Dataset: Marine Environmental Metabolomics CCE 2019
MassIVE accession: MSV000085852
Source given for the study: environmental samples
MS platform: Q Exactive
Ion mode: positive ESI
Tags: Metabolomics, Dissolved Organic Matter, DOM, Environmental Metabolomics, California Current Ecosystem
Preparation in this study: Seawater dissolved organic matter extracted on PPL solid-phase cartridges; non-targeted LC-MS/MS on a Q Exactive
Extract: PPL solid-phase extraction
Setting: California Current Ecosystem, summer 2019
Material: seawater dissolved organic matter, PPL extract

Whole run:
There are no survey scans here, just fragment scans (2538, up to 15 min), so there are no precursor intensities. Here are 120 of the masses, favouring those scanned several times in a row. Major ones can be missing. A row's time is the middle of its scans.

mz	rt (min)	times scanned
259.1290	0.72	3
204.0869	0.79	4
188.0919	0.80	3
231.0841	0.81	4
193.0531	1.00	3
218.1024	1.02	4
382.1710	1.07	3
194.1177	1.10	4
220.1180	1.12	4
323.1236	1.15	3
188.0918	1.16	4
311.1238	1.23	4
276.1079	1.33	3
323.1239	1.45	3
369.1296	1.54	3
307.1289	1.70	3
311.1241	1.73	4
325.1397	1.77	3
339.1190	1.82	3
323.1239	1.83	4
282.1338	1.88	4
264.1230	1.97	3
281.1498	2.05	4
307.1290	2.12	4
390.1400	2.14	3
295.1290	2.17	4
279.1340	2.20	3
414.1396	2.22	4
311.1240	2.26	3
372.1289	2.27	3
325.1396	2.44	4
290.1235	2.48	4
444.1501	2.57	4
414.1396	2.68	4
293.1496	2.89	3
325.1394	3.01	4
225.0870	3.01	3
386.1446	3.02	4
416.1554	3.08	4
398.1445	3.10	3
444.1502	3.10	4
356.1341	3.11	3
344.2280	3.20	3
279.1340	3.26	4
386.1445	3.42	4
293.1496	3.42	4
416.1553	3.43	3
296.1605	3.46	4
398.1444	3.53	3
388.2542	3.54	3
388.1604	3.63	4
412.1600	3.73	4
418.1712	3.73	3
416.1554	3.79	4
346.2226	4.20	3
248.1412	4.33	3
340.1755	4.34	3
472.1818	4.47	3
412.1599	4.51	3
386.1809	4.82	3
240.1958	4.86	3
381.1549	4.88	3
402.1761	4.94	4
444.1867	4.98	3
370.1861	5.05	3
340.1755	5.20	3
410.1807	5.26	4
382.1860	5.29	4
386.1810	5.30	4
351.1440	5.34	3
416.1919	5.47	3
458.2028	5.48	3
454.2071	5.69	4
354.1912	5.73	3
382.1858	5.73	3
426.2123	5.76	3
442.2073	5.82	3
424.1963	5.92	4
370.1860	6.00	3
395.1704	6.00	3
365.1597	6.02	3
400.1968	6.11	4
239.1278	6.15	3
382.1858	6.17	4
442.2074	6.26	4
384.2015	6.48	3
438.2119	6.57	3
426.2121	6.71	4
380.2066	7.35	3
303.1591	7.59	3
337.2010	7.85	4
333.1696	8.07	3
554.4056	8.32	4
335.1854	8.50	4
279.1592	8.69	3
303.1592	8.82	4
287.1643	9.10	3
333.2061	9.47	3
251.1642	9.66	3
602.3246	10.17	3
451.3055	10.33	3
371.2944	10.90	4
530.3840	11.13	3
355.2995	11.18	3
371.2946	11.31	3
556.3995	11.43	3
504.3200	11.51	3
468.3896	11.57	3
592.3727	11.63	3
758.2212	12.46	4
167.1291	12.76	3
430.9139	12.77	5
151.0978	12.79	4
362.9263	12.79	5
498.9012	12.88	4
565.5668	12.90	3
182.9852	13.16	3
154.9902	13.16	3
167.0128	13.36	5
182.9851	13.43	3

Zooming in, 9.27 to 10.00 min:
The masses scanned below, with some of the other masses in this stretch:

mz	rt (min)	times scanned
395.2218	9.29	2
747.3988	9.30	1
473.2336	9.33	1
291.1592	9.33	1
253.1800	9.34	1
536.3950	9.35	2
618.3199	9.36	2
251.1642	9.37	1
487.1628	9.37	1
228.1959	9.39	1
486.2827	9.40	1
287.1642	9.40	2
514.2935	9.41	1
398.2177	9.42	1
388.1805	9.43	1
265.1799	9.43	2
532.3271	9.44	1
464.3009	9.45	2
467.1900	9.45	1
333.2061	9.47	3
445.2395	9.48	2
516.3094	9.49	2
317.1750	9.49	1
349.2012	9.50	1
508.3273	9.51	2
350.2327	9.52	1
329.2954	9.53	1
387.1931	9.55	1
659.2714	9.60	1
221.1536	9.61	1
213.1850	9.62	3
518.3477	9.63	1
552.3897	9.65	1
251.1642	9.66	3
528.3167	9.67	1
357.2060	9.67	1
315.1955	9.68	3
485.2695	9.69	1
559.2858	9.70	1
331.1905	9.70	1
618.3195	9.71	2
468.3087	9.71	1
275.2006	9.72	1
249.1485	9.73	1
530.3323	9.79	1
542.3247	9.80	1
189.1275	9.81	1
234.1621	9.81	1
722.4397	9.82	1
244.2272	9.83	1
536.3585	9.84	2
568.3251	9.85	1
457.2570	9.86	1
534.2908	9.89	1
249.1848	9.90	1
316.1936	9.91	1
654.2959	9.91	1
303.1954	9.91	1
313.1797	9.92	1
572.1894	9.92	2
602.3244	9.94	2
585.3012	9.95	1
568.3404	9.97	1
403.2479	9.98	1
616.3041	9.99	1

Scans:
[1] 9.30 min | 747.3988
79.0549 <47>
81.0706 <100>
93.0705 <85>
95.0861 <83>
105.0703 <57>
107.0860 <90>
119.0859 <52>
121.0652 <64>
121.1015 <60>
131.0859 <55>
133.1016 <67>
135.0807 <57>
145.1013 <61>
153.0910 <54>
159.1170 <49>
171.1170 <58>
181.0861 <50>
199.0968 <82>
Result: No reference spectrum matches. Formula: undetermined. Low-mass fragments fit 171.1170 C13H15+, 159.1170 C12H15+, 135.0807 C9H11O+, 131.0859 C10H11+, 121.0652 C8H9O+, 119.0859 C9H11+, 107.0860 C8H11+, 105.0703 C8H9+, 95.0861 C7H11+, 93.0705 C7H9+.

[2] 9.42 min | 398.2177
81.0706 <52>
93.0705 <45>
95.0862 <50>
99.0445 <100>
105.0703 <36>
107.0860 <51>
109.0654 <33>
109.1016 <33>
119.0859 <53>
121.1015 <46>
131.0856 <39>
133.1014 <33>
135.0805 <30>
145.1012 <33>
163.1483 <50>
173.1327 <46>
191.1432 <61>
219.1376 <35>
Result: Ion formula probably C20H32NO7+. Confidence 0.57.
Peak formulas, by exact mass:
  81.0706 C6H9+
  93.0705 C7H9+
  95.0862 C7H11+
  99.0445 C5H7O2+
  105.0703 C8H9+
  107.0860 C8H11+
  109.0654 C7H9O+
  109.1016 C8H13+
  119.0859 C9H11+
  131.0856 C10H11+
  135.0805 C9H11O+
  163.1483 C12H19+
  173.1327 C13H17+
  191.1432 C13H19O+
  219.1376 C14H19O2+ (loss of C6H13NO5)

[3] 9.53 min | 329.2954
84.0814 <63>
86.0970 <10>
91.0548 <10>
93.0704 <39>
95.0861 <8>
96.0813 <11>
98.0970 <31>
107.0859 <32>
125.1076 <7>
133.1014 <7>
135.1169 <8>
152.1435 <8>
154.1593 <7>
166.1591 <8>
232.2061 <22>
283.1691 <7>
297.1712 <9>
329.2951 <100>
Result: The ion is C22H37N2+. Confidence 0.93.
Peak formulas, by exact mass:
  84.0814 C5H10N+
  86.0970 C5H12N+
  91.0548 C7H7+
  93.0704 C7H9+
  95.0861 C7H11+
  96.0813 C6H10N+
  98.0970 C6H12N+
  107.0859 C8H11+
  125.1076 C7H13N2+
  135.1169 C10H15+ (loss of C12H22N2)
  152.1435 C10H18N+ (loss of C12H19N)
  154.1593 C10H20N+ (loss of C12H17N)
  166.1591 C11H20N+ (loss of C11H17N)
  232.2061 C16H26N+ (loss of C6H11N)
  329.2951 C22H37N2+ precursor

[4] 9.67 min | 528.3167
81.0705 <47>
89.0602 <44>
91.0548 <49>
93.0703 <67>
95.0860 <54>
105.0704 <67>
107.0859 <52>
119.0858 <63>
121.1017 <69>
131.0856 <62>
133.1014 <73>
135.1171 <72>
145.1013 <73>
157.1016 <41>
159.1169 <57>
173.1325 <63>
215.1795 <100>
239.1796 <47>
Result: Ion formula probably C27H46NO9+. Confidence 0.60.
Peak formulas, by exact mass:
  81.0705 C6H9+
  89.0602 C4H9O2+
  91.0548 C7H7+
  93.0703 C7H9+
  95.0860 C7H11+
  105.0704 C8H9+
  107.0859 C8H11+
  119.0858 C9H11+
  131.0856 C10H11+
  135.1171 C10H15+
  159.1169 C12H15+
  173.1325 C13H17+
  215.1795 C16H23+
  239.1796 C18H23+

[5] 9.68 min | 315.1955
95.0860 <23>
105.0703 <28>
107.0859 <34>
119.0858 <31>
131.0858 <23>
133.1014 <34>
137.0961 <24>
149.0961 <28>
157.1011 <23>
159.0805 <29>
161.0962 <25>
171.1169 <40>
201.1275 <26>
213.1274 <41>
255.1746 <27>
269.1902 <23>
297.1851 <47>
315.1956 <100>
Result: The ion is C20H27O3+. Confidence 1.00.
Peak formulas, by exact mass:
  95.0860 C7H11+
  105.0703 C8H9+
  107.0859 C8H11+
  119.0858 C9H11+ (loss of C11H16O3)
  131.0858 C10H11+ (loss of C10H16O3)
  137.0961 C9H13O+ (loss of C11H14O2)
  149.0961 C10H13O+ (loss of C10H14O2)
  159.0805 C11H11O+ (loss of C9H16O2)
  161.0962 C11H13O+ (loss of C9H14O2)
  171.1169 C13H15+ (loss of C7H12O3)
  201.1275 C14H17O+ (loss of C6H10O2)
  213.1274 C15H17O+ (loss of C5H10O2)
  255.1746 C18H23O+ (loss of C2H4O2)
  269.1902 C19H25O+ (loss of CH2O2)
  297.1851 C20H25O2+ (loss of H2O)
  315.1956 C20H27O3+ precursor

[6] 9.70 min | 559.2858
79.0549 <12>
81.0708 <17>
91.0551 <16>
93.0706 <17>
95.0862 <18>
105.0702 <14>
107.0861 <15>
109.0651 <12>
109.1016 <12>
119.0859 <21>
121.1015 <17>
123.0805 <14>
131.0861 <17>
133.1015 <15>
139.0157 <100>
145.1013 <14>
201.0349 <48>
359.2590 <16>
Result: Ion formula probably C28H48O7PS+. A better scan would help confirm this. Confidence 0.83.
Peak formulas, by exact mass:
  79.0549 C6H7+
  81.0708 C6H9+
  91.0551 C7H7+
  93.0706 C7H9+
  95.0862 C7H11+
  105.0702 C8H9+
  107.0861 C8H11+
  109.0651 C7H9O+
  109.1016 C8H13+
  119.0859 C9H11+
  123.0805 C8H11O+
  131.0861 C10H11+
  139.0157 C3H8O4P+
  359.2590 C23H35O3+

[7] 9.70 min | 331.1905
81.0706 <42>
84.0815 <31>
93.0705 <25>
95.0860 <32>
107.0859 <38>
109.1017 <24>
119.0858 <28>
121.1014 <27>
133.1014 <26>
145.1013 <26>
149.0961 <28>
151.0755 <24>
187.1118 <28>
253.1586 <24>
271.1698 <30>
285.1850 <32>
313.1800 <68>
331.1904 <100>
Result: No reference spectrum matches. Formula: undetermined. Precursor loses H2O to 313.1800, CH2O2 to 285.1850, C2H4O2 to 271.1698. Low-mass fragments fit 149.0961 C10H13O+, 119.0858 C9H11+, 109.1017 C8H13+, 107.0859 C8H11+, 95.0860 C7H11+, 93.0705 C7H9+.

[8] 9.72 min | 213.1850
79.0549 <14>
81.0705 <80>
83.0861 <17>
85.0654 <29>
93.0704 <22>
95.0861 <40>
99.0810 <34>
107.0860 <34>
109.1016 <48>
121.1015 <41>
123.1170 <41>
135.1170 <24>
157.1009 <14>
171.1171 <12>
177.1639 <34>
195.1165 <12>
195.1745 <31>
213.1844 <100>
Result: Likely formula C13H24O2 ([M+H]+, ion C13H25O2+). Confidence 0.90.
Peak formulas, by exact mass:
  79.0549 C6H7+
  81.0705 C6H9+ (loss of C7H16O2)
  83.0861 C6H11+ (loss of C7H14O2)
  85.0654 C5H9O+ (loss of C8H16O)
  93.0704 C7H9+
  95.0861 C7H11+ (loss of C6H14O2)
  99.0810 C6H11O+ (loss of C7H14O)
  107.0860 C8H11+
  109.1016 C8H13+ (loss of C5H12O2)
  123.1170 C9H15+ (loss of C4H10O2)
  135.1170 C10H15+
  177.1639 C13H21+ (loss of 2 H2O)
  195.1745 C13H23O+ (loss of H2O)
  213.1844 C13H25O2+ precursor

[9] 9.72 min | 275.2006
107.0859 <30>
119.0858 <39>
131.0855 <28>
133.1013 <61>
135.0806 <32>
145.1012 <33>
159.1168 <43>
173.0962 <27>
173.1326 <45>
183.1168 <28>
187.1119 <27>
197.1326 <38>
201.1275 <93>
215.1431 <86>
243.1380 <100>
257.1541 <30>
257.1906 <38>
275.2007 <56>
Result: The ion is C18H27O2+. Confidence 1.00.
Peak formulas, by exact mass:
  107.0859 C8H11+ (loss of C10H16O2)
  119.0858 C9H11+ (loss of C9H16O2)
  131.0855 C10H11+ (loss of C8H16O2)
  135.0806 C9H11O+ (loss of C9H16O)
  159.1168 C12H15+ (loss of C6H12O2)
  173.0962 C12H13O+ (loss of C6H14O)
  173.1326 C13H17+ (loss of C5H10O2)
  187.1119 C13H15O+ (loss of C5H12O)
  197.1326 C15H17+
  201.1275 C14H17O+ (loss of C4H10O)
  215.1431 C15H19O+ (loss of C3H8O)
  257.1906 C18H25O+ (loss of H2O)
  275.2007 C18H27O2+ precursor

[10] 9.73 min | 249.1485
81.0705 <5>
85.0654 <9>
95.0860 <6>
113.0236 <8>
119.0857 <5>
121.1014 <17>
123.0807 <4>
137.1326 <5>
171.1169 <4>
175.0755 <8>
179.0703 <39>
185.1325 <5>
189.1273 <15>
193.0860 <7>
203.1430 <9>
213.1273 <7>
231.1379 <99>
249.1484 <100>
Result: Likely formula C15H20O3 ([M+H]+, ion C15H21O3+). Confidence 0.77.
Peak formulas, by exact mass:
  81.0705 C6H9+ (loss of C9H12O3)
  85.0654 C5H9O+ (loss of C10H12O2)
  95.0860 C7H11+ (loss of C8H10O3)
  113.0236 C5H5O3+ (loss of C10H16)
  119.0857 C9H11+ (loss of C6H10O3)
  123.0807 C8H11O+ (loss of C7H10O2)
  137.1326 C10H17+ (loss of C5H4O3)
  171.1169 C13H15+ (loss of C2H6O3)
  175.0755 C11H11O2+ (loss of C4H10O)
  179.0703 C10H11O3+ (loss of C5H10)
  185.1325 C14H17+ (loss of CH2O2 + H2O)
  189.1273 C13H17O+ (loss of C2H4O2)
  193.0860 C11H13O3+ (loss of C4H8)
  203.1430 C14H19O+ (loss of CH2O2)
  213.1273 C15H17O+ (loss of 2 H2O)
  231.1379 C15H19O2+ (loss of H2O)
  249.1484 C15H21O3+ precursor

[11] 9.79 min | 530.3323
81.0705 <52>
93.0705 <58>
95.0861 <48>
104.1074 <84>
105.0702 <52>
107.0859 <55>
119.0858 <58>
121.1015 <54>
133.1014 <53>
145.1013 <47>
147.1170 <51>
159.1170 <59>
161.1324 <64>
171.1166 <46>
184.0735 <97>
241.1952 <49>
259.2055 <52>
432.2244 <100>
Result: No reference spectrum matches. Formula: undetermined. Low-mass fragments fit 161.1324 C12H17+, 159.1170 C12H15+, 147.1170 C11H15+, 119.0858 C9H11+, 107.0859 C8H11+, 105.0702 C8H9+, 104.1074 C5H14NO+, 95.0861 C7H11+, 93.0705 C7H9+, 81.0705 C6H9+. Possible markers: 104.1074 (choline).

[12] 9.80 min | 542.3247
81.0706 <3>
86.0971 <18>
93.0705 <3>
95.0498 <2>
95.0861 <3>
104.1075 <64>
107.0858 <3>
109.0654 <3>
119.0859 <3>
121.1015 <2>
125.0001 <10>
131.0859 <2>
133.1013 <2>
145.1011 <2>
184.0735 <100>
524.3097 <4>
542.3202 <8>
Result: LPC 20:5, C28H48NO7P, [M+H]+; lysophosphatidylcholine by its class-specific fragments.
Peak formulas, by exact mass:
  86.0971 C5H12N+
  104.1075 C5H14NO+
  125.0001 C2H6O4P+
  184.0735 C5H15NO4P+
  542.3202 C28H49NO7P+ precursor

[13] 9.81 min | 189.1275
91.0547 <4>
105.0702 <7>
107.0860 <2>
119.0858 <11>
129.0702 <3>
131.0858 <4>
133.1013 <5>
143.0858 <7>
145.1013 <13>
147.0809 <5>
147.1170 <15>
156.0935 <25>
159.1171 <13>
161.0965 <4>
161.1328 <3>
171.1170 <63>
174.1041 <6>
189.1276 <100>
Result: The ion is C13H17O+. Confidence 1.00.
Peak formulas, by exact mass:
  91.0547 C7H7+ (loss of C6H10O)
  105.0702 C8H9+ (loss of C5H8O)
  119.0858 C9H11+ (loss of C4H6O)
  129.0702 C10H9+ (loss of C3H8O)
  131.0858 C10H11+ (loss of C3H6O)
  143.0858 C11H11+ (loss of C2H6O)
  147.0809 C10H11O+ (loss of C3H6)
  147.1170 C11H15+ (loss of C2H2O)
  156.0935 C12H12+•
  159.1171 C12H15+ (loss of CH2O)
  161.0965 C11H13O+ (loss of C2H4)
  161.1328 C12H17+ (loss of CO)
  171.1170 C13H15+ (loss of H2O)
  189.1276 C13H17O+ precursor

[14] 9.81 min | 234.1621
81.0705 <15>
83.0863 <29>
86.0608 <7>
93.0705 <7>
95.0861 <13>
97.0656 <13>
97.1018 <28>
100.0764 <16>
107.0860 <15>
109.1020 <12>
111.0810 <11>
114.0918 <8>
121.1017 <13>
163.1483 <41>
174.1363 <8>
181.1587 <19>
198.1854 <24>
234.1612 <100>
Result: Ion formula probably C12H25ClNO+. Confidence 0.79.
Peak formulas, by exact mass:
  81.0705 C6H9+
  83.0863 C6H11+ (loss of C6H14ClNO)
  86.0608 C4H8NO+ (loss of C8H17Cl)
  93.0705 C7H9+
  95.0861 C7H11+
  97.0656 C6H9O+
  97.1018 C7H13+ (loss of C5H12ClNO)
  100.0764 C5H10NO+ (loss of C7H15Cl)
  107.0860 C8H11+
  109.1020 C8H13+
  111.0810 C7H11O+
  114.0918 C6H12NO+ (loss of C6H13Cl)
  198.1854 C12H24NO+ (loss of HCl)
  234.1612 C12H25ClNO+ precursor

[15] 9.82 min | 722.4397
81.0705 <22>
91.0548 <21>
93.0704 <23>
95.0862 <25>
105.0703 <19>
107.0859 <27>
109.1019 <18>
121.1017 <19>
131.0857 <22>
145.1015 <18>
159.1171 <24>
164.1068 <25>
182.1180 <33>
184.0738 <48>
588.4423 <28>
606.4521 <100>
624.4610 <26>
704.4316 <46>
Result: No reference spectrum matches. Formula candidates: C40H65ClNO8+, score 0.10. Precursor loses H2O to 704.4316. Low-mass fragments fit 159.1171 C12H15+, 131.0857 C10H11+, 107.0859 C8H11+, 105.0703 C8H9+, 93.0704 C7H9+, 91.0548 C7H7+. Possible markers: 91.0548 (benzyl or tropylium).

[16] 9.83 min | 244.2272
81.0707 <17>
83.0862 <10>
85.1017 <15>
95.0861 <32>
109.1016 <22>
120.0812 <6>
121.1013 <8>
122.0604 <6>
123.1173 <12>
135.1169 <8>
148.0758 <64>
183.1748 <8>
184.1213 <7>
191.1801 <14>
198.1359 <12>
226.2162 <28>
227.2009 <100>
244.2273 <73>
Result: Tentatively N-lauroylethanolamine, CCCCCCCCCCCC(=O)NCCO or a related isomer (C14H29NO2, [M+H]+). Confidence 0.68. Class: Organonitrogen compounds.
Peak formulas, by exact mass:
  81.0707 C6H9+
  83.0862 C6H11+ (loss of C8H19NO2)
  85.1017 C6H13+ (loss of C8H17NO2)
  95.0861 C7H11+
  109.1016 C8H13+
  123.1173 C9H15+
  183.1748 C12H23O+ (loss of C2H7NO)
  191.1801 C14H23+ (loss of 2 H2O + NH3)
  226.2162 C14H28NO+ (loss of H2O)
  227.2009 C14H27O2+ (loss of NH3)
  244.2273 C14H30NO2+ precursor

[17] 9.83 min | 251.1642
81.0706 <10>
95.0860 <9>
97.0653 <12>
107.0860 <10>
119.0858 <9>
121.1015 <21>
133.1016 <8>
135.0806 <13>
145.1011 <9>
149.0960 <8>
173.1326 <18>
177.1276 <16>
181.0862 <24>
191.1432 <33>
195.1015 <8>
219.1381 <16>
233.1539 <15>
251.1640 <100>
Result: Level 3: related to the [M+H-H2O]+ ion of Walleminone, C=C1CC(O)C(O)C(C)C(=O)CC2C1CC2(C)C, with +O (+15.9949 Da). Ion formula C15H23O3+. Treat the relationship as a lead only.
Peak formulas, by exact mass:
  81.0706 C6H9+ (loss of C9H14O3)
  95.0860 C7H11+ (loss of C8H12O3)
  97.0653 C6H9O+ (loss of C9H14O2)
  107.0860 C8H11+ (loss of C7H12O3)
  119.0858 C9H11+ (loss of C6H12O3)
  135.0806 C9H11O+ (loss of C6H12O2)
  149.0960 C10H13O+ (loss of C5H10O2)
  173.1326 C13H17+ (loss of C2H6O3)
  177.1276 C12H17O+ (loss of C3H6O2)
  181.0862 C10H13O3+ (loss of C5H10)
  191.1432 C13H19O+ (loss of C2H4O2)
  233.1539 C15H21O2+ (loss of H2O)
  251.1640 C15H23O3+ precursor

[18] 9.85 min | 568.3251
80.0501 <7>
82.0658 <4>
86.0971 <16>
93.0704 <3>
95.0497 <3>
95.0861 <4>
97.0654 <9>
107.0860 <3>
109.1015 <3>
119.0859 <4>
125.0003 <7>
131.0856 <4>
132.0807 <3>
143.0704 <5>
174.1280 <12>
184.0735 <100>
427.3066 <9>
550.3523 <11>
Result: Ion formula probably C26H51NO10P+. Confidence 0.67.
Peak formulas, by exact mass:
  80.0501 C5H6N+
  82.0658 C5H8N+
  86.0971 C5H12N+
  97.0654 C6H9O+
  119.0859 C9H11+
  125.0003 C2H6O4P+
  131.0856 C10H11+
  143.0704 C7H11O3+
  174.1280 C12H16N+
  184.0735 C5H15NO4P+
  427.3066 C24H43O6+ (loss of C2H8NO4P)

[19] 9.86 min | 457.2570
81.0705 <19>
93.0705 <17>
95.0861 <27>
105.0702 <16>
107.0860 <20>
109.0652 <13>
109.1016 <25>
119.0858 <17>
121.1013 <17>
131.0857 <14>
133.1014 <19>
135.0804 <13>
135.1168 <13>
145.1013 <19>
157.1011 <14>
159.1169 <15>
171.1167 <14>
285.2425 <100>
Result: A weak lead: LPG 14:0, C20H41O9P, [M+H]+. Confidence 0.55.
Peak formulas, by exact mass:
  81.0705 C6H9+
  93.0705 C7H9+
  95.0861 C7H11+
  105.0702 C8H9+
  107.0860 C8H11+
  109.0652 C7H9O+
  109.1016 C8H13+
  119.0858 C9H11+
  131.0857 C10H11+
  135.0804 C9H11O+
  135.1168 C10H15+
  159.1169 C12H15+
  171.1167 C13H15+
  285.2425 C17H33O3+ (loss of C3H9O6P)

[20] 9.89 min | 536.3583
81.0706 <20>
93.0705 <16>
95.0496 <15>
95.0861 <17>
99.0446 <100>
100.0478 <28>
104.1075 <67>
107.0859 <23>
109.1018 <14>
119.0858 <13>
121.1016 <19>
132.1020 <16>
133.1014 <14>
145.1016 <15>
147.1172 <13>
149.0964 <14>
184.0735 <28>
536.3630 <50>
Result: Ion formula probably C30H50NO7+. Confidence 0.57.
Structure candidates for C30H46O7 [M+NH4]+, most likely first:
  Perulactone, CC(=O)OC1CC(O)CC2=CCC3C4CCC(C(C)(O)C(O)CC5COC(=O)C5C)C4(C)CCC3C21C (0.13)
  other (0.87)
Peak formulas, by exact mass:
  81.0706 C6H9+
  93.0705 C7H9+
  95.0496 C6H7O+
  95.0861 C7H11+
  99.0446 C5H7O2+
  104.1075 C5H14NO+
  107.0859 C8H11+
  109.1018 C8H13+
  119.0858 C9H11+
  132.1020 C6H14NO2+
  147.1172 C11H15+
  149.0964 C10H13O+
  536.3630 C30H50NO7+ precursor

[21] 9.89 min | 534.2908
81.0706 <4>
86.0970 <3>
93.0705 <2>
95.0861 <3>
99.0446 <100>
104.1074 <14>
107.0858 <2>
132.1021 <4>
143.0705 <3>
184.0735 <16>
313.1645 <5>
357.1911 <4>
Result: Likely formula C25H43NO11 ([M+H]+, ion C25H44NO11+). Confidence 0.80.
Peak formulas, by exact mass:
  99.0446 C5H7O2+
  104.1074 C5H14NO+
  313.1645 C16H25O6+
  357.1911 C18H29O7+ (loss of C7H15NO4)

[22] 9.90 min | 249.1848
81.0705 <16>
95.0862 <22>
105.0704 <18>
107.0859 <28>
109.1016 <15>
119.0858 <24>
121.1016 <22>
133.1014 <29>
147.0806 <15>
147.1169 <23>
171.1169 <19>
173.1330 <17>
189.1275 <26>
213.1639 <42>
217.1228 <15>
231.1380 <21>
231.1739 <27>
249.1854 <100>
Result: The ion is C16H25O2+. A better scan would help confirm this. Confidence 0.98.
Peak formulas, by exact mass:
  81.0705 C6H9+ (loss of C10H16O2)
  95.0862 C7H11+ (loss of C9H14O2)
  105.0704 C8H9+ (loss of C8H16O2)
  107.0859 C8H11+ (loss of C8H14O2)
  109.1016 C8H13+ (loss of C8H12O2)
  119.0858 C9H11+ (loss of C7H14O2)
  147.0806 C10H11O+ (loss of C6H14O)
  147.1169 C11H15+ (loss of C5H10O2)
  171.1169 C13H15+
  173.1330 C13H17+ (loss of C3H8O2)
  189.1275 C13H17O+ (loss of C3H8O)
  213.1639 C16H21+ (loss of 2 H2O)
  231.1739 C16H23O+ (loss of H2O)
  249.1854 C16H25O2+ precursor

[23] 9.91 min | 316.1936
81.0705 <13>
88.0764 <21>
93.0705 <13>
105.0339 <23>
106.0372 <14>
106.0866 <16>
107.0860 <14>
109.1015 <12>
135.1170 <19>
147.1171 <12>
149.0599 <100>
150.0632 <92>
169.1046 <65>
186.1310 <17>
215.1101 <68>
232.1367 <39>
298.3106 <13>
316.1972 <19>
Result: Likely formula C16H29NO3S ([M+H]+, ion C16H30NO3S+). A better scan would help confirm this. Confidence 0.87.
Peak formulas, by exact mass:
  81.0705 C6H9+
  88.0764 C4H10NO+
  93.0705 C7H9+
  105.0339 C7H5O+
  106.0866 C4H12NO2+
  107.0860 C8H11+
  109.1015 C8H13+
  135.1170 C10H15+ (loss of C6H15NO3S)
  147.1171 C11H15+
  149.0599 C9H9O2+
  169.1046 C10H17S+ (loss of C6H13NO3)
  186.1310 C10H20NS+ (loss of C6H10O3)
  215.1101 C11H19O2S+ (loss of C5H11NO)
  232.1367 C11H22NO2S+ (loss of C5H8O)
  316.1972 C16H30NO3S+ precursor

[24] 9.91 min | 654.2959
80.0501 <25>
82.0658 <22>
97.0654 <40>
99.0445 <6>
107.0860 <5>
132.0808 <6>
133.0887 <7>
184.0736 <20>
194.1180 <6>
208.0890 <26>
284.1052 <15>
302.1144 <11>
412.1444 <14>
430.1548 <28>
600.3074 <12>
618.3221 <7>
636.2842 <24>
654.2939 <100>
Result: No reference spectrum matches. Formula: undetermined. Low-mass fragments fit 132.0808 C9H10N+, 107.0860 C8H11+, 99.0445 C5H7O2+, 97.0654 C6H9O+.

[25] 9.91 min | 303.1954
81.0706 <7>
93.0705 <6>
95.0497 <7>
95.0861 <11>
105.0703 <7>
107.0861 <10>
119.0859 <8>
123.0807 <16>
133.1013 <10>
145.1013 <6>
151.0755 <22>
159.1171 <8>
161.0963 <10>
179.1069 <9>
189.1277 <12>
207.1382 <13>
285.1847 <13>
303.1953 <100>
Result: The ion is C19H27O3+. Confidence 1.00.
Peak formulas, by exact mass:
  81.0706 C6H9+
  93.0705 C7H9+
  95.0497 C6H7O+
  95.0861 C7H11+
  105.0703 C8H9+ (loss of C11H18O3)
  107.0861 C8H11+ (loss of C11H16O3)
  119.0859 C9H11+ (loss of C10H16O3)
  123.0807 C8H11O+ (loss of C11H16O2)
  151.0755 C9H11O2+ (loss of C10H16O)
  159.1171 C12H15+ (loss of C7H12O3)
  161.0963 C11H13O+ (loss of C8H14O2)
  179.1069 C11H15O2+ (loss of C8H12O)
  189.1277 C13H17O+ (loss of C6H10O2)
  207.1382 C13H19O2+ (loss of C6H8O)
  285.1847 C19H25O2+ (loss of H2O)
  303.1953 C19H27O3+ precursor

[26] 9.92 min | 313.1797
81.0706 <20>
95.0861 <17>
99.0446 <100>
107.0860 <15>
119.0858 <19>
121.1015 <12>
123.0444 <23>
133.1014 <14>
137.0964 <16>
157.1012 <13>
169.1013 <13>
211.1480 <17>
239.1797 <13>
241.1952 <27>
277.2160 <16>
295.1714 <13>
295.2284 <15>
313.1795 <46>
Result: The ion is C20H25O3+. Confidence 1.00.
Peak formulas, by exact mass:
  81.0706 C6H9+
  95.0861 C7H11+
  99.0446 C5H7O2+
  107.0860 C8H11+
  119.0858 C9H11+ (loss of C11H14O3)
  123.0444 C7H7O2+ (loss of C13H18O)
  137.0964 C9H13O+ (loss of C11H12O2)
  169.1013 C13H13+ (loss of C7H12O3)
  211.1480 C16H19+ (loss of C4H6O3)
  239.1797 C18H23+ (loss of C2H2O3)
  241.1952 C18H25+ (loss of C2O3)
  313.1795 C20H25O3+ precursor

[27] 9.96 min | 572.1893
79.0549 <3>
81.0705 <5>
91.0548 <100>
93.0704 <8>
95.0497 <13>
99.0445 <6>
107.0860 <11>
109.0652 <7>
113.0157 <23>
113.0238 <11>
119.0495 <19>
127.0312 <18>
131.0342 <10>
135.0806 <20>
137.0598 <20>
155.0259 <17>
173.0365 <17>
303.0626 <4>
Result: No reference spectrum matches. Formula candidates: C25H35NO12P+, score 0.27. Low-mass fragments fit 135.0806 C9H11O+, 131.0342 C5H7O4+, 113.0238 C5H5O3+, 109.0652 C7H9O+, 107.0860 C8H11+, 99.0445 C5H7O2+, 95.0497 C6H7O+, 93.0704 C7H9+, 91.0548 C7H7+, 81.0705 C6H9+. Possible markers: 91.0548 (benzyl or tropylium).

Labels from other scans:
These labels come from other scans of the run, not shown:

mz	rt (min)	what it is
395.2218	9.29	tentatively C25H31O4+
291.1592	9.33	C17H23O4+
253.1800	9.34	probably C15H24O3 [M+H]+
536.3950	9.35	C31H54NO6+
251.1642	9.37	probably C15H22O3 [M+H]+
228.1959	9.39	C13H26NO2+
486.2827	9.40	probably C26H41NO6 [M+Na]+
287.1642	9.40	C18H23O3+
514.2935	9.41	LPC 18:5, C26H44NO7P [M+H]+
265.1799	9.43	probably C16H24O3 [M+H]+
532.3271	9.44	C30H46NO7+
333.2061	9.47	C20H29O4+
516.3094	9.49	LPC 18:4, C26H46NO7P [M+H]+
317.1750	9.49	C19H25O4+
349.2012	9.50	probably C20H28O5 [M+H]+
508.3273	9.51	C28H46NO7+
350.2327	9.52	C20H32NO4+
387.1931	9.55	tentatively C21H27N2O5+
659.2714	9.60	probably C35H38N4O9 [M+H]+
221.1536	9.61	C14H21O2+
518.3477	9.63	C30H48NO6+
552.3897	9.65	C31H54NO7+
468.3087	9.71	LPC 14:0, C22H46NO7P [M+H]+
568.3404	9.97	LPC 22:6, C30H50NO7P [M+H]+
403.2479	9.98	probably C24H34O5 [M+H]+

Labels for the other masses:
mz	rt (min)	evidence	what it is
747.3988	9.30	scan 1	no label
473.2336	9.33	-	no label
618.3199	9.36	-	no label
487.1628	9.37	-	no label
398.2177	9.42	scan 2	tentatively C20H32NO7+
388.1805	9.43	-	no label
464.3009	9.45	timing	probably [M+H]+ of the molecule that gives 486.2827 (C26H41NO6)
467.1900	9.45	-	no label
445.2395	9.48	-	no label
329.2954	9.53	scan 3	C22H37N2+
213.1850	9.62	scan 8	probably C13H24O2 [M+H]+
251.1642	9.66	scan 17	C15H23O3+
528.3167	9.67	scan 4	tentatively C27H46NO9+
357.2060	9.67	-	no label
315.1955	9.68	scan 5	C20H27O3+
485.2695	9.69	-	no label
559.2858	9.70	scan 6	tentatively C28H48O7PS+
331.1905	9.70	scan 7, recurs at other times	no label (perhaps background, or a peak's tail)
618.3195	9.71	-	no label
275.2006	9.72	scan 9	C18H27O2+
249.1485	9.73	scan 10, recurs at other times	probably C15H20O3 [M+H]+ (perhaps background, or a peak's tail)
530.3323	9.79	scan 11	no label
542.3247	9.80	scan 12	LPC 20:5, C28H48NO7P [M+H]+
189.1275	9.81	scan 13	C13H17O+
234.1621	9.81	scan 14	tentatively C12H25ClNO+
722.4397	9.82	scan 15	no label
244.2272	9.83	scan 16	tentatively N-lauroylethanolamine or an isomer, C14H29NO2 [M+H]+
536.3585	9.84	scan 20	tentatively C30H50NO7+
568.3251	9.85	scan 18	tentatively C26H51NO10P+
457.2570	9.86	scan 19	tentatively LPG 14:0, C20H41O9P [M+H]+
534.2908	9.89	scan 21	probably C25H43NO11 [M+H]+
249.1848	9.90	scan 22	probably C16H25O2+
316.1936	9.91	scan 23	probably C16H29NO3S [M+H]+
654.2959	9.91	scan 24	no label
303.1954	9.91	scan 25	C19H27O3+
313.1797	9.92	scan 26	C20H25O3+
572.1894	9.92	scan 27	no label
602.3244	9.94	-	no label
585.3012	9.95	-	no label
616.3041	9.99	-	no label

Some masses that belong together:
- At 9.40 min, 2 masses probably come from one molecule, C26H41NO6: 486.2827 [M+Na]+ and 464.3009 [M+H]+.